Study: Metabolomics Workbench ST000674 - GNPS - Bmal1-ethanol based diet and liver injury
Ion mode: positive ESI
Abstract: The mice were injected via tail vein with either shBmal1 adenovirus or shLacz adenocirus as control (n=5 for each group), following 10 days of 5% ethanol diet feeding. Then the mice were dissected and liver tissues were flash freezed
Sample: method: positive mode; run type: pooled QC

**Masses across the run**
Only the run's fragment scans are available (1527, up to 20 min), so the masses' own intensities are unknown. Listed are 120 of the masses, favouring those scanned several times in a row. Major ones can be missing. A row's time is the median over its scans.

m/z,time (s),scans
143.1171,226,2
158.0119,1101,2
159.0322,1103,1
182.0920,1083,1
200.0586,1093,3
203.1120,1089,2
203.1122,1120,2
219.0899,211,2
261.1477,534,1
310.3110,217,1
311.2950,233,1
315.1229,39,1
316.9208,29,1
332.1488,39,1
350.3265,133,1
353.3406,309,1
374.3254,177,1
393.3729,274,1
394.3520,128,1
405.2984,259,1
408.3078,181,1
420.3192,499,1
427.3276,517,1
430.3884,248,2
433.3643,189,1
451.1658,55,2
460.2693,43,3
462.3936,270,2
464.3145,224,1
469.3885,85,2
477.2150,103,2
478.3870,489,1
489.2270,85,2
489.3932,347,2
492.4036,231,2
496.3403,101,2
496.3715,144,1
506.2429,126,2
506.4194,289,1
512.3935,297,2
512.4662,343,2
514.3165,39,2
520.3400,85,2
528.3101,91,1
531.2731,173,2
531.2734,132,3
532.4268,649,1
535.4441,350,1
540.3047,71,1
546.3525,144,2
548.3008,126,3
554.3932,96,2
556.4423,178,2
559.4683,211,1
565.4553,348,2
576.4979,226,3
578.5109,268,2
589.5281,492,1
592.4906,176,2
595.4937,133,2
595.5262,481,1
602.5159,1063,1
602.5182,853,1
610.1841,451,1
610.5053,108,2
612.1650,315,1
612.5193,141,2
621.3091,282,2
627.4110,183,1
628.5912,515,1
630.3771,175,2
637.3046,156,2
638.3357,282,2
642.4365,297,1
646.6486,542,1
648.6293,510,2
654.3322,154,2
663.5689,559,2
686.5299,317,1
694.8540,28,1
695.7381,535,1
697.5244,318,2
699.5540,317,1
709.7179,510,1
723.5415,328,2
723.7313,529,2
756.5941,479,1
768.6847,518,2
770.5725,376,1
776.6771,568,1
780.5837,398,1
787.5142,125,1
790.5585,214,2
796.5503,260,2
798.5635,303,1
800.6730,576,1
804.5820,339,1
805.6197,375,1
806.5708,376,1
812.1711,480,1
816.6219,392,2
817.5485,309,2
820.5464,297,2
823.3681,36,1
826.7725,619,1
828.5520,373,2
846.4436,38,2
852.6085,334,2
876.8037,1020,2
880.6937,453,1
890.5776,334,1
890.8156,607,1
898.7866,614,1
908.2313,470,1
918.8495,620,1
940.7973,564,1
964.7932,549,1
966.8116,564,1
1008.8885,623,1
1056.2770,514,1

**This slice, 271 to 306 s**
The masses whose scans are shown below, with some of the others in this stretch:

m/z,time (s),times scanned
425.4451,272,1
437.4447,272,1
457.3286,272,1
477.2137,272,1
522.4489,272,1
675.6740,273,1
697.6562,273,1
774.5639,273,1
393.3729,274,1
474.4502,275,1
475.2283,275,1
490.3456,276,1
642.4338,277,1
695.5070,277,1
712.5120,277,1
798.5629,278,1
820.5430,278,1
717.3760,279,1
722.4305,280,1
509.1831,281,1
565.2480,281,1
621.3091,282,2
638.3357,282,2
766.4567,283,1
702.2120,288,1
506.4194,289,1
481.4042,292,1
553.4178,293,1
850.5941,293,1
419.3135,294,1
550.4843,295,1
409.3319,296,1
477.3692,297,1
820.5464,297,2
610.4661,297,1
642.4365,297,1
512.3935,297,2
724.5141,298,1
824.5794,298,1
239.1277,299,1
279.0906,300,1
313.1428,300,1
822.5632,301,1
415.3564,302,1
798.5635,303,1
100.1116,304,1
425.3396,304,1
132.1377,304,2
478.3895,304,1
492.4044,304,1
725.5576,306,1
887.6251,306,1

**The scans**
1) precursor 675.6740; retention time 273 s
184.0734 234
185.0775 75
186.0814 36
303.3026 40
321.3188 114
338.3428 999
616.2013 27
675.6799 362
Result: The ion at 338.3428 would be the monomer if this is a proton-bound dimer. Tentative formulas, best first: C44H87N2O2+ 0.25.

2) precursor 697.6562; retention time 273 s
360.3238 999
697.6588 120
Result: The ion is C44H86N2NaO2+. Another ion of the same compound would help confirm this. (p = 0.92).
Peak assignments: m/z 360.3238 C22H43NNaO+ | m/z 697.6588 C44H86N2NaO2+ (precursor)

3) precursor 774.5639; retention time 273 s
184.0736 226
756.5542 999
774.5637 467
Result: Likely the lipid PC 34:2;O (C42H80NO9P, [M+H]+). (p = 0.75).
Peak assignments: m/z 184.0736 C5H15NO4P+ | m/z 756.5542 C42H79NO8P+ loss of H2O | m/z 774.5637 C42H81NO9P+ (precursor)

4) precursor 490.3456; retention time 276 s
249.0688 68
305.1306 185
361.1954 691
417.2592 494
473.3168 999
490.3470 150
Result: Tentative composition C29H49NO3P+. (p = 0.78).
Peak assignments: m/z 249.0688 C13H14O3P+ | m/z 305.1306 C17H22O3P+ | m/z 361.1954 C21H30O3P+ | m/z 473.3168 C29H46O3P+ loss of NH3 | m/z 490.3470 C29H49NO3P+ (precursor)

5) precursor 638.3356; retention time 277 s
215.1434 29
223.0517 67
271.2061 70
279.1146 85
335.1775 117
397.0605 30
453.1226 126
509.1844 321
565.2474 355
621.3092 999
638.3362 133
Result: Tentative composition C33H54NO7P2+. (p = 0.59).
Structure candidates for C33H50O7P2 [M+NH4]+, most likely first: CC(C)(C)c1ccc(OP2OCC3(CO2)COP(=O)(Oc2ccc(C(C)(C)C)cc2C(C)(C)C)OC3)c(C(C)(C)C)c1, p=0.39 | other, p=0.61
Peak assignments: m/z 223.0517 C11H12O3P+ | m/z 271.2061 C19H27O+ | m/z 279.1146 C15H20O3P+ | m/z 335.1775 C19H28O3P+ | m/z 453.1226 C21H27O7P2+ | m/z 509.1844 C25H35O7P2+ | m/z 565.2474 C29H43O7P2+ loss of C4H11N | m/z 621.3092 C33H51O7P2+ loss of NH3 | m/z 638.3362 C33H54NO7P2+ (precursor)

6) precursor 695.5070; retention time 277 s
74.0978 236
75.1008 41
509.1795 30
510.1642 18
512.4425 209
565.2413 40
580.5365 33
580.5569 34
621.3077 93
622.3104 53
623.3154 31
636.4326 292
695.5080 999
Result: The ion is C37H73N2NaO6P+.

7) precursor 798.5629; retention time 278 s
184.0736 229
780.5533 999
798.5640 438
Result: A weak lead: PC 36:4;O, C44H80NO9P, [M+H]+. (p = 0.59).
Peak assignments: m/z 184.0736 C5H15NO4P+ | m/z 780.5533 C44H79NO8P+ loss of H2O | m/z 798.5640 C44H81NO9P+ (precursor)

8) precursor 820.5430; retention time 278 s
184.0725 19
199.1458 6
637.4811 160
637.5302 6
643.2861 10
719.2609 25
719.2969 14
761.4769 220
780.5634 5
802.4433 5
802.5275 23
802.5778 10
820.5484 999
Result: Elutes with scan 7, and together they fit one molecule, C44H80NO9P, as [M+H]+ there and [M+Na]+ here. The ion is then C44H80NNaO9P+.
Peak assignments: m/z 761.4769 C41H71NaO9P+ loss of C3H9N | m/z 820.5484 C44H80NNaO9P+ (precursor)

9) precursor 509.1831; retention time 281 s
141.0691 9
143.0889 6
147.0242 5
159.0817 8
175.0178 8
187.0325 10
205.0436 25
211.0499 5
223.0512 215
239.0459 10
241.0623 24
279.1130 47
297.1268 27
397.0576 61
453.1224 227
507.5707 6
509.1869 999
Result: Likely metal adduct ion. (p = 0.66)

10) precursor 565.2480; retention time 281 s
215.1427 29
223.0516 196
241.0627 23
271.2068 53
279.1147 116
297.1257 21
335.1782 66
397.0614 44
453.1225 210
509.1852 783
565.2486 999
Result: Tentative composition C29H43O7P2+. (p = 0.58).
Peak assignments: m/z 223.0516 C11H12O3P+ | m/z 271.2068 C19H27O+ | m/z 279.1147 C15H20O3P+ | m/z 397.0614 C17H19O7P2+ | m/z 453.1225 C21H27O7P2+ | m/z 509.1852 C25H35O7P2+ loss of C4H8 | m/z 565.2486 C29H43O7P2+ (precursor)

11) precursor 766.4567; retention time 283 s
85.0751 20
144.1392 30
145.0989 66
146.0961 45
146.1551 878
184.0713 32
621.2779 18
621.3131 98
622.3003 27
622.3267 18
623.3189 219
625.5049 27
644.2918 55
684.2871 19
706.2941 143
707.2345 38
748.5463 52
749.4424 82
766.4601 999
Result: Small ions: 146.1551 C8H20NO+, 146.0961 C10H12N+.

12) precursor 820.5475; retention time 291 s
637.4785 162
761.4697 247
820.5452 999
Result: Tentative composition C44H80NNaO9P+. Another ion of the same compound would help confirm this.

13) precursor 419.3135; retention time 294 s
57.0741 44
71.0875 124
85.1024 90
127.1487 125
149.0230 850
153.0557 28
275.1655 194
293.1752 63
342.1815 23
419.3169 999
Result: [M+H]+ of C26H42O4; probably Diisononyl phthalate, CC(C)CCCCCCOC(=O)c1ccccc1C(=O)OCCCCCCC(C)C or a near isomer. (p = 0.76).
Peak assignments: m/z 127.1487 C9H19+ | m/z 149.0230 C8H5O3+ | m/z 275.1655 C17H23O3+ | m/z 293.1752 C17H25O4+ | m/z 419.3169 C26H43O4+ (precursor)

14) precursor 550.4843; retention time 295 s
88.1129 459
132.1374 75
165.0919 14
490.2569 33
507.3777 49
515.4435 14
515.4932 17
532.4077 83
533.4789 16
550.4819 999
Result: Small ions: 88.1129 C5H14N+. Tentative formulas, best first: C34H64NO4+ 0.23.

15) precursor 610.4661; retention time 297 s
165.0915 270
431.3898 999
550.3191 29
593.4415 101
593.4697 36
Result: [M+NH4]+ of C35H60O7; a weak lead is Cc1c(C)c2c(c(C)c1OC1OC(CO)C(O)C(O)C1O)CCC(C)(CCCC(C)CCCC(C)CCCC(C)C)O2 or something close to it. (p = 0.68). Class: Prenol lipids.
Peak assignments: m/z 165.0915 C10H13O2+ | m/z 431.3898 C29H51O2+ | m/z 593.4415 C35H61O7+ loss of NH3

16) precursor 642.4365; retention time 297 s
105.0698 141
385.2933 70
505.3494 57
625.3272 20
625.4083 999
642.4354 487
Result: Tentative composition C38H60NO7+. (p = 0.51).
Structure candidates for C38H56O7 [M+NH4]+, most likely first: CCCCCCCCCCCCCCCC(=O)OCC(O)C1OC(c2ccc(C)cc2)OC2COC(c3ccc(C)cc3)OC21 (in silico), p=0.10 | other, p=0.90
Peak assignments: m/z 105.0698 C8H9+ | m/z 625.4083 C38H57O7+ loss of NH3 | m/z 642.4354 C38H60NO7+ (precursor)

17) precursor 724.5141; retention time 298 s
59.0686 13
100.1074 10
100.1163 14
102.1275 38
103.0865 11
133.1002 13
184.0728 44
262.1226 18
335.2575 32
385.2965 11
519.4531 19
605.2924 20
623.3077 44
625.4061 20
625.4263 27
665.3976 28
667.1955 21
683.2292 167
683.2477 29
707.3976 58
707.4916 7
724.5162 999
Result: Small ions: 103.0865 C4H11N2O+, 102.1275 C6H16N+.

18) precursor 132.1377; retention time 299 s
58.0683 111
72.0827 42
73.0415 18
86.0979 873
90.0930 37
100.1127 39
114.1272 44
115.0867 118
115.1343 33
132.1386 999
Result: Tentative composition C7H18NO+. The call may need more than this one scan.

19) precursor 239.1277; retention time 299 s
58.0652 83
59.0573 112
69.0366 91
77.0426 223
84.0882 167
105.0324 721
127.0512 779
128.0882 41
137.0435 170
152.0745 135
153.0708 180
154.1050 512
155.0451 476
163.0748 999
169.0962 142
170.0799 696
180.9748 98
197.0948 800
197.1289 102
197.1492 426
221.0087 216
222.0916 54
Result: Tentative composition C13H19O4+. The call may need more than this one scan.

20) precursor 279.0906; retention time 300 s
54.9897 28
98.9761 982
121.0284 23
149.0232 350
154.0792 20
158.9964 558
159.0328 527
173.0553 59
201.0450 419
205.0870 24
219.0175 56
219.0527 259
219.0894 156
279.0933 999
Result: Likely metal adduct ion. (p = 0.56)

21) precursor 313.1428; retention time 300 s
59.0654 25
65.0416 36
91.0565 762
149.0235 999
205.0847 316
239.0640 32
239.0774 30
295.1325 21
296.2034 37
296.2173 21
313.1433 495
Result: The ion is C19H21O4+. This scan alone may not settle the call.

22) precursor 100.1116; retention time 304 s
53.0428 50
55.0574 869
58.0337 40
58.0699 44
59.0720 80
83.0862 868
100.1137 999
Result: The ion is C6H14N+. This scan alone may not settle the call.

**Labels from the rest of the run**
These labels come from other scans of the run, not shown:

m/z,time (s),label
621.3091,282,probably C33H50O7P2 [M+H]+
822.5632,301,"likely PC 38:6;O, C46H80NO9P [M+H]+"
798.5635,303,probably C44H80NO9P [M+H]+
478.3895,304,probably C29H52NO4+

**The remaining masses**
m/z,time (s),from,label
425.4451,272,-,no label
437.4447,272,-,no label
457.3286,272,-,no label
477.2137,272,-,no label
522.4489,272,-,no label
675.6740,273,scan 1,no label
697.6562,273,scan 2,probably C44H86N2NaO2+
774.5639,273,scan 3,"likely PC 34:2;O, C42H80NO9P [M+H]+"
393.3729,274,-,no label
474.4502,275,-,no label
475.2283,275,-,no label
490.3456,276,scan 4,tentatively C29H49NO3P+
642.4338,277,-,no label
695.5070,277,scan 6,probably C37H73N2NaO6P+
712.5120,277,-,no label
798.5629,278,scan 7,"tentatively PC 36:4;O, C44H80NO9P [M+H]+"
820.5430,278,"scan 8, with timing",probably [M+Na]+ of the molecule that gives 798.5629 (tentatively PC 36:4;O)
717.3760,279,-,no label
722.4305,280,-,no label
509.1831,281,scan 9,probably a metal adduct ion
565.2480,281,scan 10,tentatively C29H43O7P2+
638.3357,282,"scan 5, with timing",probably [M+NH4]+ of the molecule that gives 621.3091 (C33H50O7P2)
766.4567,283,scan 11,no label
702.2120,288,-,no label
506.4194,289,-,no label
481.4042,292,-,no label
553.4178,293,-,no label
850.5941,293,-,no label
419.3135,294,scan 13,"likely Diisononyl phthalate or an isomer, C26H42O4 [M+H]+, usually a lab contaminant"
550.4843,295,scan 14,no label
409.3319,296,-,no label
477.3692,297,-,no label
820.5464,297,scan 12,tentatively C44H80NNaO9P+
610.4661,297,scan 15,"tentatively Cc1c(C)c2c(c(C)c1OC1OC(CO)C(O)C(O)C1O)CCC(C)(CCCC(C)CCCC(C)CCCC(C)C)O2 or an isomer, C35H60O7 [M+NH4]+"
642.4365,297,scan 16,tentatively C38H60NO7+
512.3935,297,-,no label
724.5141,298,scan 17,no label
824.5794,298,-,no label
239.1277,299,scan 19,tentatively C13H19O4+
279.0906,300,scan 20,probably a metal adduct ion
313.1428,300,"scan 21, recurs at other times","probably C19H21O4+ (perhaps background, or a peak's tail)"
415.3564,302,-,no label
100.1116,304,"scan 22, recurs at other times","probably C6H14N+ (perhaps background, or a peak's tail)"
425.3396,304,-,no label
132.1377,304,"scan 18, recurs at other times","tentatively C7H18NO+ (perhaps background, or a peak's tail)"
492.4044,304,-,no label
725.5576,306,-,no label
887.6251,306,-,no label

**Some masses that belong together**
- At 278 s, 2 masses probably come from one molecule, tentatively PC 36:4;O (C44H80NO9P): 798.5629 [M+H]+ and 820.5430 [M+Na]+.
- At 282 s, 2 masses probably come from one molecule, C33H50O7P2: 621.3091 [M+H]+ and 638.3357 [M+NH4]+.